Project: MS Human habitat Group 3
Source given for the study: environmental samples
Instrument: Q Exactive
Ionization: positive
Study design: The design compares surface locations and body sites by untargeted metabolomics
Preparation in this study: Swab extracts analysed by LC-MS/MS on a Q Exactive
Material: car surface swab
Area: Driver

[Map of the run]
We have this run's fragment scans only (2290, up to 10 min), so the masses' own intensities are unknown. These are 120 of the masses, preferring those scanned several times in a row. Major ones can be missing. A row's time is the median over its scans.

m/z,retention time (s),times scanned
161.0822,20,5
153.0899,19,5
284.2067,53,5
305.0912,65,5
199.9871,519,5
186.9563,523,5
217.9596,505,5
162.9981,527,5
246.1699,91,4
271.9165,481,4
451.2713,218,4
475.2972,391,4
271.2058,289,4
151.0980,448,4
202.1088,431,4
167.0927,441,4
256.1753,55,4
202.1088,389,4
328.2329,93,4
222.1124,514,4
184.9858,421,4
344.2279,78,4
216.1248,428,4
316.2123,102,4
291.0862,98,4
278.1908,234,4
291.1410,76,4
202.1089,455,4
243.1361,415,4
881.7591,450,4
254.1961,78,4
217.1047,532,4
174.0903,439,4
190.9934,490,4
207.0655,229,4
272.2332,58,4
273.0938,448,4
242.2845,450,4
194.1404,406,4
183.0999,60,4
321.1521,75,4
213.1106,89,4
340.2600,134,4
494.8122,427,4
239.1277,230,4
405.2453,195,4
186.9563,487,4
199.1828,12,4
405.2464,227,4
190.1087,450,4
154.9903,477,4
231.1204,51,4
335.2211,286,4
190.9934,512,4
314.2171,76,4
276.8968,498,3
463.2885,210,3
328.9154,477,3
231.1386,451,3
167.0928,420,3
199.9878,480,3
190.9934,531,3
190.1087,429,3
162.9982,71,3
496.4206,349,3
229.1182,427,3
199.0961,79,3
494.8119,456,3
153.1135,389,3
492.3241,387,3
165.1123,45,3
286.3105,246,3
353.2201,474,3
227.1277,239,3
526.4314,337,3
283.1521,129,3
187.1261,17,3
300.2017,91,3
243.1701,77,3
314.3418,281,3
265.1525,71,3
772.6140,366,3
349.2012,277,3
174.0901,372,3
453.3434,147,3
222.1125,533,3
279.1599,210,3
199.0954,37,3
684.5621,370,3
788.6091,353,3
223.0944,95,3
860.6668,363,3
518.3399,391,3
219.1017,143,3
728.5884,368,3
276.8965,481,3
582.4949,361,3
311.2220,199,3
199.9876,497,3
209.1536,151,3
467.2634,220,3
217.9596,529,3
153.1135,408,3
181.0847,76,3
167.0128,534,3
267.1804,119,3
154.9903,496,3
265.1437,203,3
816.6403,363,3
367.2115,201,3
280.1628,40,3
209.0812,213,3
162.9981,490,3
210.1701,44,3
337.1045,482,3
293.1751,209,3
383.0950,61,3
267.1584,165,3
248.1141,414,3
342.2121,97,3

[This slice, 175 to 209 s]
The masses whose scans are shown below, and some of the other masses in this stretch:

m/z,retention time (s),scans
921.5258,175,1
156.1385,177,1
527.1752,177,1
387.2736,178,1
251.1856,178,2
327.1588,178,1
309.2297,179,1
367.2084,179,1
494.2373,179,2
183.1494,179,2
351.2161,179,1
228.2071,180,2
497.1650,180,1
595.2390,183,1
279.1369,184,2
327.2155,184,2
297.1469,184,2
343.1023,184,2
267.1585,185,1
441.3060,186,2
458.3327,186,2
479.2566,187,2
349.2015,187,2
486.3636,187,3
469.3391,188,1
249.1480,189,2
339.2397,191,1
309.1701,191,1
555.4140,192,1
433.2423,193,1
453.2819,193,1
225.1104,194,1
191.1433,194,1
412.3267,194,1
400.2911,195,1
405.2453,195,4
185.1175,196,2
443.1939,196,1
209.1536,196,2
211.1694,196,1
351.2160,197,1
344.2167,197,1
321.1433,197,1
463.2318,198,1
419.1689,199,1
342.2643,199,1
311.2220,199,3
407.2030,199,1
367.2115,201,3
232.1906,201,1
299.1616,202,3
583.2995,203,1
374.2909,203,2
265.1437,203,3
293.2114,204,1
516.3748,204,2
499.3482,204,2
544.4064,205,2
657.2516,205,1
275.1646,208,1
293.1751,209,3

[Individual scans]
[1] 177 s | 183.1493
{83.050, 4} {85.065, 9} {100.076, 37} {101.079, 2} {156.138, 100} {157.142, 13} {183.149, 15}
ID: The ion is C10H19N2O+.
Fragment ions:
- 85.065 = C5H9O+ (C5H10N2 lost)
- 100.076 = C5H10NO+ (C5H9N lost)
- 156.138 = C9H18NO+ (HCN lost)
- 183.149 = C10H19N2O+ (precursor)

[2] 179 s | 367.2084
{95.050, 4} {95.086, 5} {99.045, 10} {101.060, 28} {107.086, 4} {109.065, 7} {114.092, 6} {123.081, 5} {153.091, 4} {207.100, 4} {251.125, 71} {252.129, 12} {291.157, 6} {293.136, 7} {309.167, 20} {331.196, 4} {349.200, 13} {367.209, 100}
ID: Reads as magnesium adduct ion (MgC16H36O5Cl+).

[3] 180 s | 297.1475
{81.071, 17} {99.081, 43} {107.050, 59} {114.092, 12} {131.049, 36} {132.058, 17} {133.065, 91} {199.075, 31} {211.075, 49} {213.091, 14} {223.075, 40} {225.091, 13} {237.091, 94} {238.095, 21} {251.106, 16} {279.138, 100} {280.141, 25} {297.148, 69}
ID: Likely formula C19H20O3 ([M+H]+, ion C19H21O3+).
Fragment ions:
- 81.071 = C6H9+
- 99.081 = C6H11O+
- 107.050 = C7H7O+
- 131.049 = C9H7O+
- 132.058 = C9H8O+•
- 133.065 = C9H9O+
- 199.075 = C13H11O2+ (C6H10O lost)
- 211.075 = C14H11O2+ (C5H10O lost)
- 213.091 = C14H13O2+ (C5H8O lost)
- 223.075 = C15H11O2+ (C4H10O lost)
- 225.091 = C15H13O2+ (C4H8O lost)
- 237.091 = C16H13O2+ (C3H8O lost)
- 251.106 = C17H15O2+ (C2H6O lost)
- 279.138 = C19H19O2+ (H2O lost)
- 297.148 = C19H21O3+ (precursor)

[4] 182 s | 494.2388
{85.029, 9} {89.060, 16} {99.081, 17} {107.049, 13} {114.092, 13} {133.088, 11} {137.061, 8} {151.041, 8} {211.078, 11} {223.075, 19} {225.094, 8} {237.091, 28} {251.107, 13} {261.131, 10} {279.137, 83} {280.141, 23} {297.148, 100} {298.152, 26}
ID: Likely formula C25H32O9 ([M+NH4]+, ion C25H36NO9+).
Fragment ions:
- 85.029 = C4H5O2+
- 89.060 = C4H9O2+
- 99.081 = C6H11O+
- 107.049 = C7H7O+
- 223.075 = C15H11O2+
- 237.091 = C16H13O2+
- 251.107 = C17H15O2+
- 297.148 = C19H21O3+

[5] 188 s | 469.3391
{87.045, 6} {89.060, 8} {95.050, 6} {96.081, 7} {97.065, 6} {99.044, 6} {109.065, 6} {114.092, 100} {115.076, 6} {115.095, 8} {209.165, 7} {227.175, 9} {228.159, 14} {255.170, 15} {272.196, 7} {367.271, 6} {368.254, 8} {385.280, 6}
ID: Tentative composition C24H45N4O5+.
Fragment ions:
- 87.045 = C4H7O2+
- 95.050 = C6H7O+
- 96.081 = C6H10N+
- 97.065 = C6H9O+
- 99.044 = C5H7O2+
- 109.065 = C7H9O+
- 114.092 = C6H12NO+
- 115.076 = C6H11O2+
- 209.165 = C12H21N2O+
- 227.175 = C12H23N2O2+
- 228.159 = C12H22NO3+
- 255.170 = C13H23N2O3+
- 272.196 = C13H26N3O3+
- 367.271 = C19H35N4O3+
- 368.254 = C19H34N3O4+
- 385.280 = C19H37N4O4+ (C5H8O lost)

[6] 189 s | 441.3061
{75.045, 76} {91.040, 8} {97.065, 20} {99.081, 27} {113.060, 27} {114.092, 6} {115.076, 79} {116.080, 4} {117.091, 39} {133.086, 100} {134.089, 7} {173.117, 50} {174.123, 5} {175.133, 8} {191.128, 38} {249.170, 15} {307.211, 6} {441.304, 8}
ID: Likely formula C21H44O9 ([M+H]+, ion C21H45O9+). Likely class: Organooxygen compounds.
Fragment ions:
- 75.045 = C3H7O2+
- 91.040 = C3H7O3+
- 97.065 = C6H9O+
- 99.081 = C6H11O+
- 113.060 = C6H9O2+
- 115.076 = C6H11O2+
- 117.091 = C6H13O2+
- 173.117 = C9H17O3+
- 175.133 = C9H19O3+
- 191.128 = C9H19O4+
- 249.170 = C12H25O5+
- 307.211 = C15H31O6+
- 441.304 = C21H45O9+ (precursor)

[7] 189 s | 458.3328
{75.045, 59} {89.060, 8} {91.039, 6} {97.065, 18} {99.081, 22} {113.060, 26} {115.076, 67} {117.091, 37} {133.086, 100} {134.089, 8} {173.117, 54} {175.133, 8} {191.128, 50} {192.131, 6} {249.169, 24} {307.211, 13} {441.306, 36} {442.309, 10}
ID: Appears at about the same time as scan 6, and together they fit one molecule, C21H44O9, as [M+H]+ there and [M+NH4]+ here. So this ion is probably C21H48NO9+.
Fragment ions:
- 75.045 = C3H7O2+
- 89.060 = C4H9O2+
- 91.039 = C3H7O3+
- 97.065 = C6H9O+
- 99.081 = C6H11O+
- 113.060 = C6H9O2+
- 115.076 = C6H11O2+
- 117.091 = C6H13O2+
- 173.117 = C9H17O3+
- 175.133 = C9H19O3+
- 191.128 = C9H19O4+
- 249.169 = C12H25O5+
- 441.306 = C21H45O9+ (NH3 lost)

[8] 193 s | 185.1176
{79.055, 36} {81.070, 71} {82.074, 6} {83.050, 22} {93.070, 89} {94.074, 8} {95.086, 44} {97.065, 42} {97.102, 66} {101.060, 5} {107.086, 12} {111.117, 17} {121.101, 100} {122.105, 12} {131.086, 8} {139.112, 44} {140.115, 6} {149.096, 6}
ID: Likely formula C10H16O3 ([M+H]+, ion C10H17O3+).
Fragment ions:
- 79.055 = C6H7+
- 81.070 = C6H9+
- 83.050 = C5H7O+
- 93.070 = C7H9+ (C3H8O3 lost)
- 95.086 = C7H11+ (C3H6O3 lost)
- 97.065 = C6H9O+ (C4H8O2 lost)
- 97.102 = C7H13+ (C3H4O3 lost)
- 101.060 = C5H9O2+ (C5H8O lost)
- 107.086 = C8H11+ (C2H6O3 lost)
- 111.117 = C8H15+ (C2H2O3 lost)
- 121.101 = C9H13+ (CH2O2 + H2O lost)
- 131.086 = C10H11+ (3 H2O lost)
- 139.112 = C9H15O+ (CH2O2 lost)
- 149.096 = C10H13O+ (2 H2O lost)

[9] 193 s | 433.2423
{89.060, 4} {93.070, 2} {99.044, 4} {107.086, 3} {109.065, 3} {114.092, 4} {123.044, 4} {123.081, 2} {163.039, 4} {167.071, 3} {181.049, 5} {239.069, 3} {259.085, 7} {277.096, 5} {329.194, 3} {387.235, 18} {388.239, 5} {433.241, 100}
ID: Fragments with one fitting formula: 123.081 C8H11O+, 123.044 C7H7O2+, 114.092 C6H12NO+, 109.065 C7H9O+, 107.086 C8H11+, 99.044 C5H7O2+, 93.070 C7H9+, 89.060 C4H9O2+. No confident formula. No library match.

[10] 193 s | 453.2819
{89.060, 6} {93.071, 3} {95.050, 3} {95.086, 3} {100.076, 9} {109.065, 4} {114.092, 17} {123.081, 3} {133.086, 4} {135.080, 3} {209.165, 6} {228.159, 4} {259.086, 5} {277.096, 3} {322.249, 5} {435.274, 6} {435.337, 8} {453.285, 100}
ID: Fragments with one fitting formula: 123.081 C8H11O+, 114.092 C6H12NO+, 109.065 C7H9O+, 100.076 C5H10NO+, 95.050 C6H7O+, 89.060 C4H9O2+. No confident formula. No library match.

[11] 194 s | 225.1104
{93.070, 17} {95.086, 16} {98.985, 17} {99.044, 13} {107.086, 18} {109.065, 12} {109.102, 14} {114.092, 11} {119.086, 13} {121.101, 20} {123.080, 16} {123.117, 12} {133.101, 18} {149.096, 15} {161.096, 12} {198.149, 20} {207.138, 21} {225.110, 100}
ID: Likely formula C10H18O4 ([M+Na]+, ion C10H18NaO4+). This ion alone may not settle the call.
Fragment ions:
- 93.070 = C7H9+
- 95.086 = C7H11+
- 99.044 = C5H7O2+
- 107.086 = C8H11+
- 109.065 = C7H9O+
- 109.102 = C8H13+
- 119.086 = C9H11+
- 121.101 = C9H13+
- 123.080 = C8H11O+
- 123.117 = C9H15+
- 149.096 = C10H13O+
- 225.110 = C10H18NaO4+ (precursor)

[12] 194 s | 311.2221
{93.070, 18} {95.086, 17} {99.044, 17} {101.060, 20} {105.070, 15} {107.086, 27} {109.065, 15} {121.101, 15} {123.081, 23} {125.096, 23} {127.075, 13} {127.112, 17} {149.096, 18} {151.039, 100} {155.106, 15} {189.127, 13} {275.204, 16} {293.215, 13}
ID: The ion is C18H31O4+.
Fragment ions:
- 93.070 = C7H9+
- 95.086 = C7H11+
- 99.044 = C5H7O2+
- 101.060 = C5H9O2+
- 105.070 = C8H9+
- 107.086 = C8H11+
- 109.065 = C7H9O+
- 121.101 = C9H13+
- 123.081 = C8H11O+
- 125.096 = C8H13O+
- 127.075 = C7H11O2+
- 127.112 = C8H15O+
- 149.096 = C10H13O+
- 151.039 = C8H7O3+
- 155.106 = C9H15O2+

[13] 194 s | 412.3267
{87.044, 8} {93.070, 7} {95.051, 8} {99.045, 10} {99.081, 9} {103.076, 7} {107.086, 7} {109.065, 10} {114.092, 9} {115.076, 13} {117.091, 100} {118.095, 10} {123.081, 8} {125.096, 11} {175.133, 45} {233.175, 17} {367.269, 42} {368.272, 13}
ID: Tentative composition C20H46NO7+.
Candidates for C20H42O7 [M+NH4]+, with the chance of each:
- CCOCC(C)OCC(C)OCC(C)OCC(C)OCC(C)OCC(C)O (21%)
- CCOC(C)COC(C)COC(C)COC(C)COC(C)COC(C)CO (9%)
- other (70%)
Fragment ions:
- 87.044 = C4H7O2+
- 93.070 = C7H9+
- 99.045 = C5H7O2+
- 99.081 = C6H11O+
- 103.076 = C5H11O2+
- 107.086 = C8H11+
- 109.065 = C7H9O+
- 115.076 = C6H11O2+
- 117.091 = C6H13O2+
- 123.081 = C8H11O+
- 125.096 = C8H13O+
- 175.133 = C9H19O3+
- 367.269 = C18H39O7+ (C2H7N lost)

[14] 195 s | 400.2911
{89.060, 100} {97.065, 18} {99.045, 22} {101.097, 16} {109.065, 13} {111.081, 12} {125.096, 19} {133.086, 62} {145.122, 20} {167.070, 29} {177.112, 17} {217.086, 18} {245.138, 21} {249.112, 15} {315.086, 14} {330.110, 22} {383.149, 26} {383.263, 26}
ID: [M+NH4]+ of C18H38O8; a weak lead is CCCCOCCOCCOCCOCCOCCOCCOCCO or something close to it.
Candidates for C18H38O8 [M+NH4]+, with the chance of each:
- CCCCOCCOCCOCCOCCOCCOCCOCCO (36%)
- other (64%)
Fragment ions:
- 89.060 = C4H9O2+
- 97.065 = C6H9O+
- 99.045 = C5H7O2+
- 101.097 = C6H13O+
- 109.065 = C7H9O+
- 111.081 = C7H11O+
- 125.096 = C8H13O+
- 145.122 = C8H17O2+
- 167.070 = C9H11O3+
- 177.112 = C8H17O4+
- 383.263 = C18H39O8+ (NH3 lost)

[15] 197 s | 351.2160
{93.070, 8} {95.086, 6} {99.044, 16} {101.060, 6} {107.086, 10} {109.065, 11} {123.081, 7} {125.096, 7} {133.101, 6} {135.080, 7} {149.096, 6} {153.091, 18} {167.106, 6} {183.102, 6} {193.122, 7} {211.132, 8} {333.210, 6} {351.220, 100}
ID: Tentative formulas, best first: C20H31O5+, score 0.79. Under C20H31O5+: fragment formulas: 211.132 C12H19O3+, 193.122 C12H17O2+, 183.102 C10H15O3+, 167.106 C10H15O2+, 153.091 C9H13O2+, 149.096 C10H13O+, 135.080 C9H11O+, 125.096 C8H13O+, 123.081 C8H11O+, 109.065 C7H9O+, 107.086 C8H11+, 101.060 C5H9O2+, 99.044 C5H7O2+, 95.086 C7H11+, 93.070 C7H9+. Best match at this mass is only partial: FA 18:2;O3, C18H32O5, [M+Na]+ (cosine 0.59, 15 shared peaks).

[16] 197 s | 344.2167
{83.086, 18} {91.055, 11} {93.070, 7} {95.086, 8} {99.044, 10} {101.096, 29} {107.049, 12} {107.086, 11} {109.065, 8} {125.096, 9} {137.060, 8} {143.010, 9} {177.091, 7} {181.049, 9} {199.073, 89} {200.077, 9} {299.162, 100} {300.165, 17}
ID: Fragments with one fitting formula: 125.096 C8H13O+, 109.065 C7H9O+, 107.086 C8H11+, 107.049 C7H7O+, 101.096 C6H13O+, 99.044 C5H7O2+, 95.086 C7H11+, 93.070 C7H9+, 91.055 C7H7+, 83.086 C6H11+. No confident formula. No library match.

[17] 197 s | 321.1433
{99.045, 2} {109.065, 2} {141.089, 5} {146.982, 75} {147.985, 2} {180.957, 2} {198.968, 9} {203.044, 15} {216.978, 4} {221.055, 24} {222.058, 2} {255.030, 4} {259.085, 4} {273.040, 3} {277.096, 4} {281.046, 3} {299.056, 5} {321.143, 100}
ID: [M+Na]+ of C12H27O6P, probably Bis(2-butoxyethyl) hydrogen phosphate, CCCCOCCOP(=O)(O)OCCOCCCC. Likely class: Organic phosphoric acids and derivatives.
Candidates for C12H27O6P [M+Na]+, with the chance of each:
- Bis(2-butoxyethyl) hydrogen phosphate, CCCCOCCOP(=O)(O)OCCOCCCC (80%)
- other (20%)
Fragment ions:
- 141.089 = C6H14NaO2+
- 146.982 = C2H5NaO4P+
- 203.044 = C6H13NaO4P+
- 221.055 = C6H15NaO5P+
- 321.143 = C12H27NaO6P+ (precursor)

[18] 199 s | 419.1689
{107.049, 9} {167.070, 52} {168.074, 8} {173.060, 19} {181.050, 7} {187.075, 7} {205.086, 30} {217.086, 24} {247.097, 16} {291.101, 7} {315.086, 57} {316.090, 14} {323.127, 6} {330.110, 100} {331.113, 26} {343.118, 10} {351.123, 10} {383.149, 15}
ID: [M+H]+ of C22H26O8; probably syringaresinol, COc1cc(C2OCC3C(c4cc(OC)c(O)c(OC)c4)OCC23)cc(OC)c1O or a near isomer.
Candidates for C22H26O8 [M+H]+, with the chance of each:
- syringaresinol, COc1cc(C2OCC3C(c4cc(OC)c(O)c(OC)c4)OCC23)cc(OC)c1O (33%)
- other (67%)
Fragment ions:
- 107.049 = C7H7O+
- 167.070 = C9H11O3+
- 173.060 = C11H9O2+
- 181.050 = C9H9O4+
- 187.075 = C12H11O2+
- 205.086 = C12H13O3+
- 217.086 = C13H13O3+
- 247.097 = C14H15O4+
- 291.101 = C19H15O3+
- 315.086 = C17H15O6+
- 323.127 = C20H19O4+
- 330.110 = C18H18O6+•
- 343.118 = C19H19O6+ (C3H8O2 lost)
- 351.123 = C21H19O5+
- 383.149 = C22H23O6+ (2 H2O lost)

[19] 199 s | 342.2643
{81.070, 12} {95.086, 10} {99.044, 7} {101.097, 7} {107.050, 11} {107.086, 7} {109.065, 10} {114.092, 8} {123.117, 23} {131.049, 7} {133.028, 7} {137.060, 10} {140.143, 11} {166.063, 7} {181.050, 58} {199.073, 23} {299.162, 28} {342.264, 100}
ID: Tentative composition C19H36NO4+.
Fragment ions:
- 81.070 = C6H9+
- 95.086 = C7H11+
- 99.044 = C5H7O2+
- 101.097 = C6H13O+
- 107.050 = C7H7O+
- 107.086 = C8H11+
- 109.065 = C7H9O+
- 114.092 = C6H12NO+
- 123.117 = C9H15+
- 131.049 = C9H7O+
- 133.028 = C8H5O2+
- 137.060 = C8H9O2+
- 140.143 = C9H18N+
- 166.063 = C9H10O3+•
- 342.264 = C19H36NO4+ (precursor)

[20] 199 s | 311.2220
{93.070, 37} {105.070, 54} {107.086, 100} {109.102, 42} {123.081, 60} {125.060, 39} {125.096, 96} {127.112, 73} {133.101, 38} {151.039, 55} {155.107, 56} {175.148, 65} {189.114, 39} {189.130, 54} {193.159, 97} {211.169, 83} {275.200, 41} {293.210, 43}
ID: The ion is C18H31O4+.
Fragment ions:
- 93.070 = C7H9+
- 105.070 = C8H9+
- 107.086 = C8H11+
- 109.102 = C8H13+
- 123.081 = C8H11O+
- 125.060 = C7H9O2+
- 125.096 = C8H13O+
- 127.112 = C8H15O+
- 151.039 = C8H7O3+
- 155.107 = C9H15O2+
- 175.148 = C13H19+
- 193.159 = C13H21O+
- 211.169 = C13H23O2+
- 275.200 = C18H27O2+ (2 H2O lost)
- 293.210 = C18H29O3+ (H2O lost)

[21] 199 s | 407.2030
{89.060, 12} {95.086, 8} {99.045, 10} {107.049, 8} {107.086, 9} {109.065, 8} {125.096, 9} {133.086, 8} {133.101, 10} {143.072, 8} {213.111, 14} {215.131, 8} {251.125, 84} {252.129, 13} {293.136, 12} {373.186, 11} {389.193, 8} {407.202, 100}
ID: Likely formula C20H32O7 ([M+Na]+, ion C20H32NaO7+). This scan alone may not settle the call.
Fragment ions:
- 89.060 = C4H9O2+
- 95.086 = C7H11+
- 99.045 = C5H7O2+
- 107.049 = C7H7O+
- 107.086 = C8H11+
- 109.065 = C7H9O+
- 125.096 = C8H13O+
- 213.111 = C11H17O4+
- 251.125 = C12H20NaO4+
- 293.136 = C14H22NaO5+
- 389.193 = C20H30NaO6+ (H2O lost)
- 407.202 = C20H32NaO7+ (precursor)

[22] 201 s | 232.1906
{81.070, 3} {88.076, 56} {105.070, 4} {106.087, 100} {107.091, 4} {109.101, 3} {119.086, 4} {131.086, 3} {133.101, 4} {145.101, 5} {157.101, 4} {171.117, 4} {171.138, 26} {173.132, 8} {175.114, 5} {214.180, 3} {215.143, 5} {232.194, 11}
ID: [M+H]+ of C12H25NO3, probably N,N-bis(2-hydroxyethyl)octanamide, CCCCCCCC(=O)N(CCO)CCO. Likely class: Fatty Acyls.
Candidates for C12H25NO3 [M+H]+, with the chance of each:
- N,N-bis(2-hydroxyethyl)octanamide, CCCCCCCC(=O)N(CCO)CCO (75%)
- other (25%)
Fragment ions:
- 88.076 = C4H10NO+
- 105.070 = C8H9+
- 106.087 = C4H12NO2+ (*N(CCO)CCO)
- 171.138 = C10H19O2+ (C2H7NO lost)
- 232.194 = C12H26NO3+ (precursor)

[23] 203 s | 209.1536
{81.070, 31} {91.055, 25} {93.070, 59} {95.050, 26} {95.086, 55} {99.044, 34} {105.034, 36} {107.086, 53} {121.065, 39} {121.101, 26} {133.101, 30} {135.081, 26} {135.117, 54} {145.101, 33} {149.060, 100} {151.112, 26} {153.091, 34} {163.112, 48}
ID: The ion is C13H21O2+.
Fragment ions:
- 81.070 = C6H9+
- 91.055 = C7H7+
- 93.070 = C7H9+
- 95.050 = C6H7O+
- 95.086 = C7H11+
- 99.044 = C5H7O2+
- 105.034 = C7H5O+
- 107.086 = C8H11+
- 121.065 = C8H9O+ (C5H12O lost)
- 121.101 = C9H13+ (C4H8O2 lost)
- 135.081 = C9H11O+ (C4H10O lost)
- 135.117 = C10H15+ (C3H6O2 lost)
- 145.101 = C11H13+
- 151.112 = C10H15O+ (C3H6O lost)
- 153.091 = C9H13O2+ (C4H8 lost)
- 163.112 = C11H15O+ (C2H6O lost)

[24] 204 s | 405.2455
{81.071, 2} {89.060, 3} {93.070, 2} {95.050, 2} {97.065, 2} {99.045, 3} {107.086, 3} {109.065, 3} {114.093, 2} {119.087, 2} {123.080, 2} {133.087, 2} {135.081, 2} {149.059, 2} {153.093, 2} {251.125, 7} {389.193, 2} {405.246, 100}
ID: Elutes with scan 14, and the two masses fit one molecule, C18H38O8, as [M+NH4]+ there and [M+Na]+ here. Going by this scan only: Fragments with one fitting formula: 135.081 C9H11O+, 109.065 C7H9O+, 107.086 C8H11+, 99.045 C5H7O2+, 97.065 C6H9O+, 93.070 C7H9+, 89.060 C4H9O2+. No confident formula. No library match.

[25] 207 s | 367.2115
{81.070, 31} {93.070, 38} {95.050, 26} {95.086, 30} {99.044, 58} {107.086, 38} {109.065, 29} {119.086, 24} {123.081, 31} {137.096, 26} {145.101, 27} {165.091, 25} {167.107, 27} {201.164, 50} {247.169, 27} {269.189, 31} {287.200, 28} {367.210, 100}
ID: Tentative composition C20H31O6+.
Fragment ions:
- 81.070 = C6H9+
- 93.070 = C7H9+
- 95.050 = C6H7O+
- 95.086 = C7H11+
- 99.044 = C5H7O2+
- 107.086 = C8H11+
- 109.065 = C7H9O+
- 119.086 = C9H11+
- 123.081 = C8H11O+
- 137.096 = C9H13O+
- 145.101 = C11H13+
- 165.091 = C10H13O2+
- 167.107 = C10H15O2+
- 201.164 = C15H21+
- 247.169 = C16H23O2+
- 269.189 = C19H25O+
- 287.200 = C19H27O2+ (CH4O4 lost)
- 367.210 = C20H31O6+ (precursor)

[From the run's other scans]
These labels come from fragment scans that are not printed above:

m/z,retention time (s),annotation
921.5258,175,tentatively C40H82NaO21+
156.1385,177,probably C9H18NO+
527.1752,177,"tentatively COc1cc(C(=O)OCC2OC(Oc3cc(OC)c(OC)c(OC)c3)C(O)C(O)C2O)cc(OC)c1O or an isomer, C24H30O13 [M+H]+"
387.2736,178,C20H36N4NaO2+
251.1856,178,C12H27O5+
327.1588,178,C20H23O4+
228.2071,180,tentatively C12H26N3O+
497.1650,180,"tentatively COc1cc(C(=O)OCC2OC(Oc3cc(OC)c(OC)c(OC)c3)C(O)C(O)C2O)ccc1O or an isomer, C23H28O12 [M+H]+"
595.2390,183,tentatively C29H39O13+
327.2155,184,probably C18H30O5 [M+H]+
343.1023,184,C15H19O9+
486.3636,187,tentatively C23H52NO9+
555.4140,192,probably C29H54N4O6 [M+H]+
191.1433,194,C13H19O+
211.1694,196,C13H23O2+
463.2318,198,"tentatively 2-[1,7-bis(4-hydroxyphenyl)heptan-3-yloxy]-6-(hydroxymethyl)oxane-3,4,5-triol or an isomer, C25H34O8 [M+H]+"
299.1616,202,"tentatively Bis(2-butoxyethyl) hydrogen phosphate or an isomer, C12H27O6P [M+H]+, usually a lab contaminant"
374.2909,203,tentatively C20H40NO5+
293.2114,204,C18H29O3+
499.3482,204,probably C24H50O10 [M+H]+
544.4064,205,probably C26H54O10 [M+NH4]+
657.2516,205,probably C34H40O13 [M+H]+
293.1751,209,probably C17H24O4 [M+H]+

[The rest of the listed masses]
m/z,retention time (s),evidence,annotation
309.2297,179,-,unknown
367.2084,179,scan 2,probably a magnesium adduct ion
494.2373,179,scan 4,probably C25H32O9 [M+NH4]+
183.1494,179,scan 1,C10H19N2O+
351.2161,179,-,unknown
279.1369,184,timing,probably [M+H-H2O]+ of the molecule that gives 297.1469 (C19H20O3)
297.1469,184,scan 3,probably C19H20O3 [M+H]+
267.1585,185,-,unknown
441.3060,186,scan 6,probably C21H44O9 [M+H]+
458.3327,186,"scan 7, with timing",probably [M+NH4]+ of the molecule that gives 441.3060 (C21H44O9)
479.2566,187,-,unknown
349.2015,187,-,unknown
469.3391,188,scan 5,tentatively C24H45N4O5+
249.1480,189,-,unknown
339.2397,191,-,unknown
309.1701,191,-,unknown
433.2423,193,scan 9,unknown
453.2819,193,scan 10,unknown
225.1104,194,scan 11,probably C10H18O4 [M+Na]+
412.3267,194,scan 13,tentatively C20H46NO7+
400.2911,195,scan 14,"tentatively CCCCOCCOCCOCCOCCOCCOCCOCCO or an isomer, C18H38O8 [M+NH4]+, usually a lab contaminant"
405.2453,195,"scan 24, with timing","probably [M+Na]+ of the molecule that gives 400.2911 (tentatively CCCCOCCOCCOCCOCCOCCOCCOCCO or an isomer), usually a lab contaminant"
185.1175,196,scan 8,probably C10H16O3 [M+H]+
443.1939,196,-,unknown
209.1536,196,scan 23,C13H21O2+
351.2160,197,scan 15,unknown
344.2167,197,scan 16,unknown
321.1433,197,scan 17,"likely Bis(2-butoxyethyl) hydrogen phosphate, C12H27O6P [M+Na]+, usually a lab contaminant"
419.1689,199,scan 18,"likely syringaresinol or an isomer, C22H26O8 [M+H]+"
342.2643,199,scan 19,tentatively C19H36NO4+
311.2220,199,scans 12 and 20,C18H31O4+
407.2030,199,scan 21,probably C20H32O7 [M+Na]+
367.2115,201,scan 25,tentatively C20H31O6+
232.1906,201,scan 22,"likely N,N-bis(2-hydroxyethyl)octanamide, C12H25NO3 [M+H]+, usually a lab contaminant"
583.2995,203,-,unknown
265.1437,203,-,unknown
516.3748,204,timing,probably [M+NH4]+ of the molecule that gives 499.3482 (C24H50O10)
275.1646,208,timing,probably [M+H-H2O]+ of the molecule that gives 293.1751 (C17H24O4)

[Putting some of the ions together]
- At 184 s, 2 masses probably come from one molecule, C19H20O3: 297.1469 [M+H]+ and 279.1369 [M+H-H2O]+.
- At 186 s, 2 masses probably come from one molecule, C21H44O9: 441.3060 [M+H]+ and 458.3327 [M+NH4]+.
- At 195 s, 2 masses probably come from one molecule, tentatively CCCCOCCOCCOCCOCCOCCOCCOCCO or an isomer (C18H38O8), usually a lab contaminant: 400.2911 [M+NH4]+ and 405.2453 [M+Na]+.
- At 204 s, 2 masses probably come from one molecule, C24H50O10: 499.3482 [M+H]+ and 516.3748 [M+NH4]+.
- At 209 s, 2 masses probably come from one molecule, C17H24O4: 293.1751 [M+H]+ and 275.1646 [M+H-H2O]+.